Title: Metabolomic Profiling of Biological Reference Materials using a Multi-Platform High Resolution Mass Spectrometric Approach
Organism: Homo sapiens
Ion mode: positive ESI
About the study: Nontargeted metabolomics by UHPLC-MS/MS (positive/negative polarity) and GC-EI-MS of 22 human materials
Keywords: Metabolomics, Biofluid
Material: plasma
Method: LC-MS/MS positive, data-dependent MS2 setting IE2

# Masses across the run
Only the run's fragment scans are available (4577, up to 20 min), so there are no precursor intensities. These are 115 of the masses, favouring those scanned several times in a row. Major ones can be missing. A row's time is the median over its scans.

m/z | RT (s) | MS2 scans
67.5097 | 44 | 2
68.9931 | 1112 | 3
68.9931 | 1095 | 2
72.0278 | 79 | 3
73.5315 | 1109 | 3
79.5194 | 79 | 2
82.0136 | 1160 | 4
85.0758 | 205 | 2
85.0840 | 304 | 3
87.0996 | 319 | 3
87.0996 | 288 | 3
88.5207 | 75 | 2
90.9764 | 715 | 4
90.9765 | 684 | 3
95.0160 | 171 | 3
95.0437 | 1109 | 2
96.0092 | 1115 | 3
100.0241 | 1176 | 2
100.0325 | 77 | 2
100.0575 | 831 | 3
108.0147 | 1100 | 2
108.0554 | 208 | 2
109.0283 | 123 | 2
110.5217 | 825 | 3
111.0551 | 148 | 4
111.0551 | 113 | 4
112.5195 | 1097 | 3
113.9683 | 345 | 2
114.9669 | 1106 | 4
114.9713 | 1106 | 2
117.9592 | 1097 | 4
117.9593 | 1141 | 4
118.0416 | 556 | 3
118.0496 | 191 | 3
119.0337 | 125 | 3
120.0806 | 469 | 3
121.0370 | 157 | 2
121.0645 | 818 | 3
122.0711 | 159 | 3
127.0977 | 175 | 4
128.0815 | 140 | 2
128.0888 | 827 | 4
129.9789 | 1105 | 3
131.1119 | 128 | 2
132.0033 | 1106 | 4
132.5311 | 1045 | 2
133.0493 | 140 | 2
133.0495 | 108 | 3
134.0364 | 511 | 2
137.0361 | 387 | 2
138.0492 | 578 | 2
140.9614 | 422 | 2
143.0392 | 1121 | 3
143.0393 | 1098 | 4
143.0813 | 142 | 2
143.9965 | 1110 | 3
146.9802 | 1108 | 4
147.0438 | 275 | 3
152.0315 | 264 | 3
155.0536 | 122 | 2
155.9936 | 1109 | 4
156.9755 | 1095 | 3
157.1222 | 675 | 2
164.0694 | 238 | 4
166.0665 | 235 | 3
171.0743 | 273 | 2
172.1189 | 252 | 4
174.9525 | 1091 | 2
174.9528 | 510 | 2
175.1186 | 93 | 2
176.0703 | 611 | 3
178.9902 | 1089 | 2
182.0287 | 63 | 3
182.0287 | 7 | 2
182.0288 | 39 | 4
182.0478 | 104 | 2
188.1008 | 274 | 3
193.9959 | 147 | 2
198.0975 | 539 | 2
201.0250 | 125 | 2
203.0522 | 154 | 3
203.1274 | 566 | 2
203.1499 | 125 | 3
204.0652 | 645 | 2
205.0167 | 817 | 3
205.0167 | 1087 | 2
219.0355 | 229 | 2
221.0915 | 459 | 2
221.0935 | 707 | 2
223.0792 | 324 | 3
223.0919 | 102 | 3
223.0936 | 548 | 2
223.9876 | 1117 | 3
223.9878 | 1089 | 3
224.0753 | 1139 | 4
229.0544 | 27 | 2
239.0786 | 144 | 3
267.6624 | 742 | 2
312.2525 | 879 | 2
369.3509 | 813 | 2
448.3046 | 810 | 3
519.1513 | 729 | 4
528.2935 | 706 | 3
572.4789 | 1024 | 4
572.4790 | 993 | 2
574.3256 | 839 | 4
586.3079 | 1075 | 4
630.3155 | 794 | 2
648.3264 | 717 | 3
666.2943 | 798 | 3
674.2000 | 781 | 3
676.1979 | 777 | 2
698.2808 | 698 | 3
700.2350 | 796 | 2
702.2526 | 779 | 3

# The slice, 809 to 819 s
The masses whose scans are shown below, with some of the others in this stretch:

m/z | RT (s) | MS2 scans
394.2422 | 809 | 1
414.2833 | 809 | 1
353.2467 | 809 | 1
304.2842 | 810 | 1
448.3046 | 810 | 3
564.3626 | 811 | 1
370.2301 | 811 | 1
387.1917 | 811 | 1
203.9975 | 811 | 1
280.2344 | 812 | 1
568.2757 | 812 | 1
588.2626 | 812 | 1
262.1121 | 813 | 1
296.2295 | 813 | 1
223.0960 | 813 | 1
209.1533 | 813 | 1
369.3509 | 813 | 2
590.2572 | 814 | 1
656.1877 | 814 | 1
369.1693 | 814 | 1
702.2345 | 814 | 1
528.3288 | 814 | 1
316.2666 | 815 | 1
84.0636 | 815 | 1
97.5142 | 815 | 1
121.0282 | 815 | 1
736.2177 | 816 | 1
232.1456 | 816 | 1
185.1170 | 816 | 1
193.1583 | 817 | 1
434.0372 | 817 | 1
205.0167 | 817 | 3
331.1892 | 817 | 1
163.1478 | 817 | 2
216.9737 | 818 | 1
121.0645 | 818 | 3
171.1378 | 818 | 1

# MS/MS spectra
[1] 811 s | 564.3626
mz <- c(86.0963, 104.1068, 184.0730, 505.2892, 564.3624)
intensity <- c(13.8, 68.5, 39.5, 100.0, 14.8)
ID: Precursor loses C3H9N to 505.2892. Fragments: 505.2892 C23H47NaO8P+, 104.1068 C5H14NO+, 86.0963 C5H12N+. Best ion formula, uncertain: C26H56NNaO8P+.

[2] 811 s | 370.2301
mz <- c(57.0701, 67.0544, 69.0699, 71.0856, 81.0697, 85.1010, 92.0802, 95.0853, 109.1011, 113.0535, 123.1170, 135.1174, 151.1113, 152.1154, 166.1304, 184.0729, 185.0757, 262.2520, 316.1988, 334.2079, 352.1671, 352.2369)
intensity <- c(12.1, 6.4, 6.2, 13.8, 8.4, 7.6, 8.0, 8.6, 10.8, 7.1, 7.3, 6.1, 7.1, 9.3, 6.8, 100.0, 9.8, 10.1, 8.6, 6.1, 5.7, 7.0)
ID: Low-mass fragments fit 109.1011 C8H13+, 95.0853 C7H11+, 81.0697 C6H9+, 71.0856 C5H11+, 57.0701 C4H9+.

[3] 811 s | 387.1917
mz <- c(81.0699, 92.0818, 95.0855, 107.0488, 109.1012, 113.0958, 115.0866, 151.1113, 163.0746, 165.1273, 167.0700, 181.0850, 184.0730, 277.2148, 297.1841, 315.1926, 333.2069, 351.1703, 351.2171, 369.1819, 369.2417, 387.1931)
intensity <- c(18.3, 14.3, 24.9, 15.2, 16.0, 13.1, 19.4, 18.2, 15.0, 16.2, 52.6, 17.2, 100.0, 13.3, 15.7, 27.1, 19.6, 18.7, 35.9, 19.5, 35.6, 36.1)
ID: Precursor loses H2O to 369.1819, 2 H2O to 351.1703. Low-mass fragments fit 165.1273 C11H17O+, 151.1113 C10H15O+, 115.0866 C5H11N2O+, 95.0855 C7H11+, 81.0699 C6H9+.

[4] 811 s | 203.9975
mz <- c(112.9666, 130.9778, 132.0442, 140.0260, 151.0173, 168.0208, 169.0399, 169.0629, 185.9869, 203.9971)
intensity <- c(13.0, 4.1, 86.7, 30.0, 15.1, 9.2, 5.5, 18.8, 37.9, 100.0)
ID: Precursor loses H2O to 185.9869, HCl to 168.0208. Peaks explained: 185.9869 C8H6Cl2N+, 140.0260 C7H7ClN+. Best ion formula, uncertain: C8H8Cl2NO+.

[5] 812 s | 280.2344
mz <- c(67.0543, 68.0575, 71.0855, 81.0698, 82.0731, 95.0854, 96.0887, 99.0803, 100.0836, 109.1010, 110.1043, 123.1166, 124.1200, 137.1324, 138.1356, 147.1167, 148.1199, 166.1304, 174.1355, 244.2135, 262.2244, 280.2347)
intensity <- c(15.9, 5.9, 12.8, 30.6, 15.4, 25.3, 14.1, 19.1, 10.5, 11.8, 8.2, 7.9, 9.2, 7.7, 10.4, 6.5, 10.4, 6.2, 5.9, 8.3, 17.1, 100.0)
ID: Precursor loses H2O to 262.2244, 2 H2O to 244.2135. Composition C18H31O2+; not identified further. What was isolated is the M+1 isotope of that ion.

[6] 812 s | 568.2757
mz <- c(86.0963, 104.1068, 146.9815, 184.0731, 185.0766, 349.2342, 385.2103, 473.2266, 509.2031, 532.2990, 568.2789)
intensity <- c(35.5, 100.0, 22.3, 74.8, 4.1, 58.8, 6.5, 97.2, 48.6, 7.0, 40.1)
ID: Precursor loses C3H9N to 509.2031. Low-mass fragments fit 104.1068 C5H14NO+, 86.0963 C5H12N+. Commonly read as 104.1068 (choline), though other structures fit.

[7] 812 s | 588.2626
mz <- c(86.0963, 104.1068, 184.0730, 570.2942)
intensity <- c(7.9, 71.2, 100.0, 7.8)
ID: Low-mass fragments fit 104.1068 C5H14NO+, 86.0963 C5H12N+. Commonly read as 104.1068 (choline), though other structures fit. Tentative formulas, best first: C27H42NO13+, score 0.19.

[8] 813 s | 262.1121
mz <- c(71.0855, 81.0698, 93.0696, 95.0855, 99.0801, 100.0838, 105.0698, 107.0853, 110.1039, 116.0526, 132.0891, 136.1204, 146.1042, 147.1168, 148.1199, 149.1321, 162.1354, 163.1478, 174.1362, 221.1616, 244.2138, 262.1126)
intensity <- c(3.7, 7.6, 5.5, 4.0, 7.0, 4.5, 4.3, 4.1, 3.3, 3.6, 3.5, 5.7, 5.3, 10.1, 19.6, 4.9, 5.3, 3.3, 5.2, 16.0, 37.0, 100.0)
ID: Low-mass fragments fit 147.1168 C11H15+, 105.0698 C8H9+, 99.0801 C6H11O+, 93.0696 C7H9+, 81.0698 C6H9+.

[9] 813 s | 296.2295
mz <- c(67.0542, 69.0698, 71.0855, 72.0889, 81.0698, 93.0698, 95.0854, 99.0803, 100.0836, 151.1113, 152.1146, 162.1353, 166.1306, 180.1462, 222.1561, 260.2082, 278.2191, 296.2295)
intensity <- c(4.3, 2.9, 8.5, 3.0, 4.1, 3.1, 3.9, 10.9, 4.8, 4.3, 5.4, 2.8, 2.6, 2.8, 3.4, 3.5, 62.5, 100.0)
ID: Precursor loses H2O to 278.2191. Composition C18H31O3+; not identified further. What was isolated is the M+1 isotope of that ion.

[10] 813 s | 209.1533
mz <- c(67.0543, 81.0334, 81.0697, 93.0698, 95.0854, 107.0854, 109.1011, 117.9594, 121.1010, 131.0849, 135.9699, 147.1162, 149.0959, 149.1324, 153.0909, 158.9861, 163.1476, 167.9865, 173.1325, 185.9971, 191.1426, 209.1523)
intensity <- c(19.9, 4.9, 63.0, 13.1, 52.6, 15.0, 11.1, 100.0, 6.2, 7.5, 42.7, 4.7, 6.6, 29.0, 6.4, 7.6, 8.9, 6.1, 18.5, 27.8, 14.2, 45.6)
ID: Precursor loses H2O to 191.1426, 2 H2O to 173.1325, C2H4O2 to 149.1324. Peaks explained: 149.1324 C11H17+, 95.0854 C7H11+, 81.0697 C6H9+. Composition C13H21O2+; not identified further.

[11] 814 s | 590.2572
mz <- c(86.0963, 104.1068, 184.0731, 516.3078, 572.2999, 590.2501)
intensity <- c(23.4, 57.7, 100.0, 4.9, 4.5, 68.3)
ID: Low-mass fragments fit 104.1068 C5H14NO+, 86.0963 C5H12N+. Commonly read as 104.1068 (choline), though other structures fit.

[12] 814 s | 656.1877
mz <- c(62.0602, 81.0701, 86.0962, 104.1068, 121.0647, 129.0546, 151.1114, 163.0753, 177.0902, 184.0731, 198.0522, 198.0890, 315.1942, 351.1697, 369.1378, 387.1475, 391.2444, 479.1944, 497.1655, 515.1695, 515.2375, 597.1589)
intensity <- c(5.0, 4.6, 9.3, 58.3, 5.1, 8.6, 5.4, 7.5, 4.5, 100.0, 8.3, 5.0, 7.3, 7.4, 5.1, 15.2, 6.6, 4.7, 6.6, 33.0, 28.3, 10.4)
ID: Precursor loses C2H8NO4P to 515.1695. Low-mass fragments fit 151.1114 C10H15O+, 129.0546 C6H9O3+, 121.0647 C8H9O+, 104.1068 C5H14NO+, 86.0962 C5H12N+. Commonly read as 104.1068 (choline), though other structures fit.

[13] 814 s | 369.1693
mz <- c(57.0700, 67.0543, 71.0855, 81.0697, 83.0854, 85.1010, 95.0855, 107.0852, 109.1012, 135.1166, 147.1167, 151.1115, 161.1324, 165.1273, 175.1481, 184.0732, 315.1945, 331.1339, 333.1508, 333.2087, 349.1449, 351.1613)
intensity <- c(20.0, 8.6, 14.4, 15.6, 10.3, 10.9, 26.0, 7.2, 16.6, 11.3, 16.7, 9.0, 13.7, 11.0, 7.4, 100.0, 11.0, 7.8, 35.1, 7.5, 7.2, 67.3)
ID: Low-mass fragments fit 147.1167 C11H15+, 109.1012 C8H13+, 95.0855 C7H11+, 81.0697 C6H9+, 57.0700 C4H9+.

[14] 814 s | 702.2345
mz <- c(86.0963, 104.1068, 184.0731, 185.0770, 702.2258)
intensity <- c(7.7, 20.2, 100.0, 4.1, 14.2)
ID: Tentative formulas, best first: C34H39F2N3O9P+, score 0.81. Top candidate: [M+H]+ of C34H38F2N3O9P. Assuming C34H39F2N3O9P+: assigned product ions: 104.1068 C5H14NO+, 86.0963 C5H12N+.

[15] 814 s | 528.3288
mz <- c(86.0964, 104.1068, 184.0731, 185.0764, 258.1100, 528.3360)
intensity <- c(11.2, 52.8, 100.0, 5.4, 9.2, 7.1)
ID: Peaks explained: 258.1100 C8H21NO6P+, 184.0731 C5H15NO4P+, 104.1068 C5H14NO+, 86.0964 C5H12N+. A weak lead: LPC 16:0;O2, C24H50NO9P, [M+H]+.

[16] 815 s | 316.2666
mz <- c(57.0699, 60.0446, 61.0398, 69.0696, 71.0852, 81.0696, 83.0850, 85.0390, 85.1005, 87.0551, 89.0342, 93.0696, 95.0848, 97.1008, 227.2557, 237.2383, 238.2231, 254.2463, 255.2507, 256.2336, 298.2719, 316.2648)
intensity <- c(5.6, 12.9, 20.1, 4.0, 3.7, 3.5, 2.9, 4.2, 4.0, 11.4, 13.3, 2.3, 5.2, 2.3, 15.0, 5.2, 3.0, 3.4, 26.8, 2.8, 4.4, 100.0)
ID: Best ion formula, uncertain: C17H35N2O3+. What was isolated is the M+1 isotope of that ion.

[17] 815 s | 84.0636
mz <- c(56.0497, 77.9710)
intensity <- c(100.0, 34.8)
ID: C4H7N2+; most likely C4H6N2 as [M+H]+. No structure assigned. What was isolated is the M+1 isotope of that ion.

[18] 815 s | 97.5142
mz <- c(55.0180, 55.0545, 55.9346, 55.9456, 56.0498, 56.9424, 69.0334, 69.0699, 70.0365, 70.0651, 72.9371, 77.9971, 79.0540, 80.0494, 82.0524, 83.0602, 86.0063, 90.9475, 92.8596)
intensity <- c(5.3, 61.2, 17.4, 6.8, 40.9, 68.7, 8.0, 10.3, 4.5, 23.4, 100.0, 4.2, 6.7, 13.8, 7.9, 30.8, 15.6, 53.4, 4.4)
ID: No annotation.

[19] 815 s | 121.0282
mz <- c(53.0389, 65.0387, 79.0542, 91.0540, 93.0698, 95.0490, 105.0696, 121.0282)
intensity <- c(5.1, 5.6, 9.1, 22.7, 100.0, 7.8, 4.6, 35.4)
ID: Composition C7H5O2+; not identified further. Much of the strong signal is not assigned to this ion.

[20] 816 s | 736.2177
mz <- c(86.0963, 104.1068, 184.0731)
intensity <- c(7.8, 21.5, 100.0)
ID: Low-mass fragments fit 104.1068 C5H14NO+, 86.0963 C5H12N+. Commonly read as 104.1068 (choline), though other structures fit.

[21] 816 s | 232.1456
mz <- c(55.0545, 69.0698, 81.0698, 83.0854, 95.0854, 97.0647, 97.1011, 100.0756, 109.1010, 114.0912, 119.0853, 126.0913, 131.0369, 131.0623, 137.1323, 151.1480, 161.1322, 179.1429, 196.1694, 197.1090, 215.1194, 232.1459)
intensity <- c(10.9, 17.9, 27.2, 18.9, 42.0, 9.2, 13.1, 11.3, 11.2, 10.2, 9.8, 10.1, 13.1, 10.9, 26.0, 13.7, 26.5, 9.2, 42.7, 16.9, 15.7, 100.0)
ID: Precursor loses NH3 to 215.1194, H2O + NH3 to 197.1090, HCl to 196.1694. Low-mass fragments fit 161.1322 C12H17+, 137.1323 C10H17+, 95.0854 C7H11+, 83.0854 C6H11+, 81.0698 C6H9+.

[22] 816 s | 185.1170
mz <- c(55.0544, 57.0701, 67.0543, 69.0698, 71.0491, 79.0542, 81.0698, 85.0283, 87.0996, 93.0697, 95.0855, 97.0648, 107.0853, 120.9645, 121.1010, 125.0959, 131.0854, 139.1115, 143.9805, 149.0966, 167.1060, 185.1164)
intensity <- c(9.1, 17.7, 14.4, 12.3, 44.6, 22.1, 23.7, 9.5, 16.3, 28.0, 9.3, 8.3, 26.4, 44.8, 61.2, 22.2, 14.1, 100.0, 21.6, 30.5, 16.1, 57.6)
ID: Precursor loses 2 H2O to 149.0966, CH2O2 to 139.1115, C2H4O2 to 125.0959, CH2O2 + H2O to 121.1010. Peaks explained: 139.1115 C9H15O+, 121.1010 C9H13+. C10H17O3+; most likely C10H16O3 as [M+H]+. No structure assigned.

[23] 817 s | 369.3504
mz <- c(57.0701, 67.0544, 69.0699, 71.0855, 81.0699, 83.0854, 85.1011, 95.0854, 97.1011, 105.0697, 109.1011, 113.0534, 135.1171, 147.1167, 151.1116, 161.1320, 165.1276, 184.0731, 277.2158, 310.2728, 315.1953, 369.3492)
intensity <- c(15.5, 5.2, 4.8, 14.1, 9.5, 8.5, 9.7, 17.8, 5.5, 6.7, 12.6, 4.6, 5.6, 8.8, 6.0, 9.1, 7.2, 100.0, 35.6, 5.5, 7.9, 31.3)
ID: Low-mass fragments fit 109.1011 C8H13+, 95.0854 C7H11+, 85.1011 C6H13+, 71.0855 C5H11+, 57.0701 C4H9+.

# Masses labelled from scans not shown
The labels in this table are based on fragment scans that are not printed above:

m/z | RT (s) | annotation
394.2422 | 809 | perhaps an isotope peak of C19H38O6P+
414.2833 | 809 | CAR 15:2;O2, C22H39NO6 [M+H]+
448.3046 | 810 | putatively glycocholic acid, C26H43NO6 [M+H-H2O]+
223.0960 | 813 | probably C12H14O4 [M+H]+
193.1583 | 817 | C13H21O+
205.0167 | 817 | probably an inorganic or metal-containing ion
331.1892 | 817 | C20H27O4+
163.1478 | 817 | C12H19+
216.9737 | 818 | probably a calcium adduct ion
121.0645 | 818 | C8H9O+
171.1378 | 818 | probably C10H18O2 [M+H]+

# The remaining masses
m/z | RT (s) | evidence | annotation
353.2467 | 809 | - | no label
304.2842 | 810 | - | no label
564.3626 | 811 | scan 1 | tentatively C26H56NNaO8P+
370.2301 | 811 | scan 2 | no label
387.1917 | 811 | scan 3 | no label
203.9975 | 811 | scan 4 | tentatively C8H8Cl2NO+
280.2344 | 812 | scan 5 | perhaps an isotope peak of C18H31O2+
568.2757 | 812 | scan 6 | no label
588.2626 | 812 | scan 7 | no label
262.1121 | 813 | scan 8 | no label
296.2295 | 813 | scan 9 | perhaps an isotope peak of C18H31O3+
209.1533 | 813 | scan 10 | C13H21O2+
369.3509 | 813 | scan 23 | no label
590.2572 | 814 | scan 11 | no label
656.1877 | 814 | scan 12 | no label
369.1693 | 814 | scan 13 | no label
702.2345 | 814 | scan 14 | no label
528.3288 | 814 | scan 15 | tentatively LPC 16:0;O2, C24H50NO9P [M+H]+
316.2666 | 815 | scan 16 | perhaps an isotope peak of C17H35N2O3+
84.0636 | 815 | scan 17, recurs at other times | perhaps an isotope peak of C4H7N2+ (perhaps background, or a peak's tail)
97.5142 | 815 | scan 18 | no label
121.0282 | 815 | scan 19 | probably C7H5O2+ (the spectrum may be mixed)
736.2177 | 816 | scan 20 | no label
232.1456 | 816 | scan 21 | no label
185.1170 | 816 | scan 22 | probably C10H16O3 [M+H]+
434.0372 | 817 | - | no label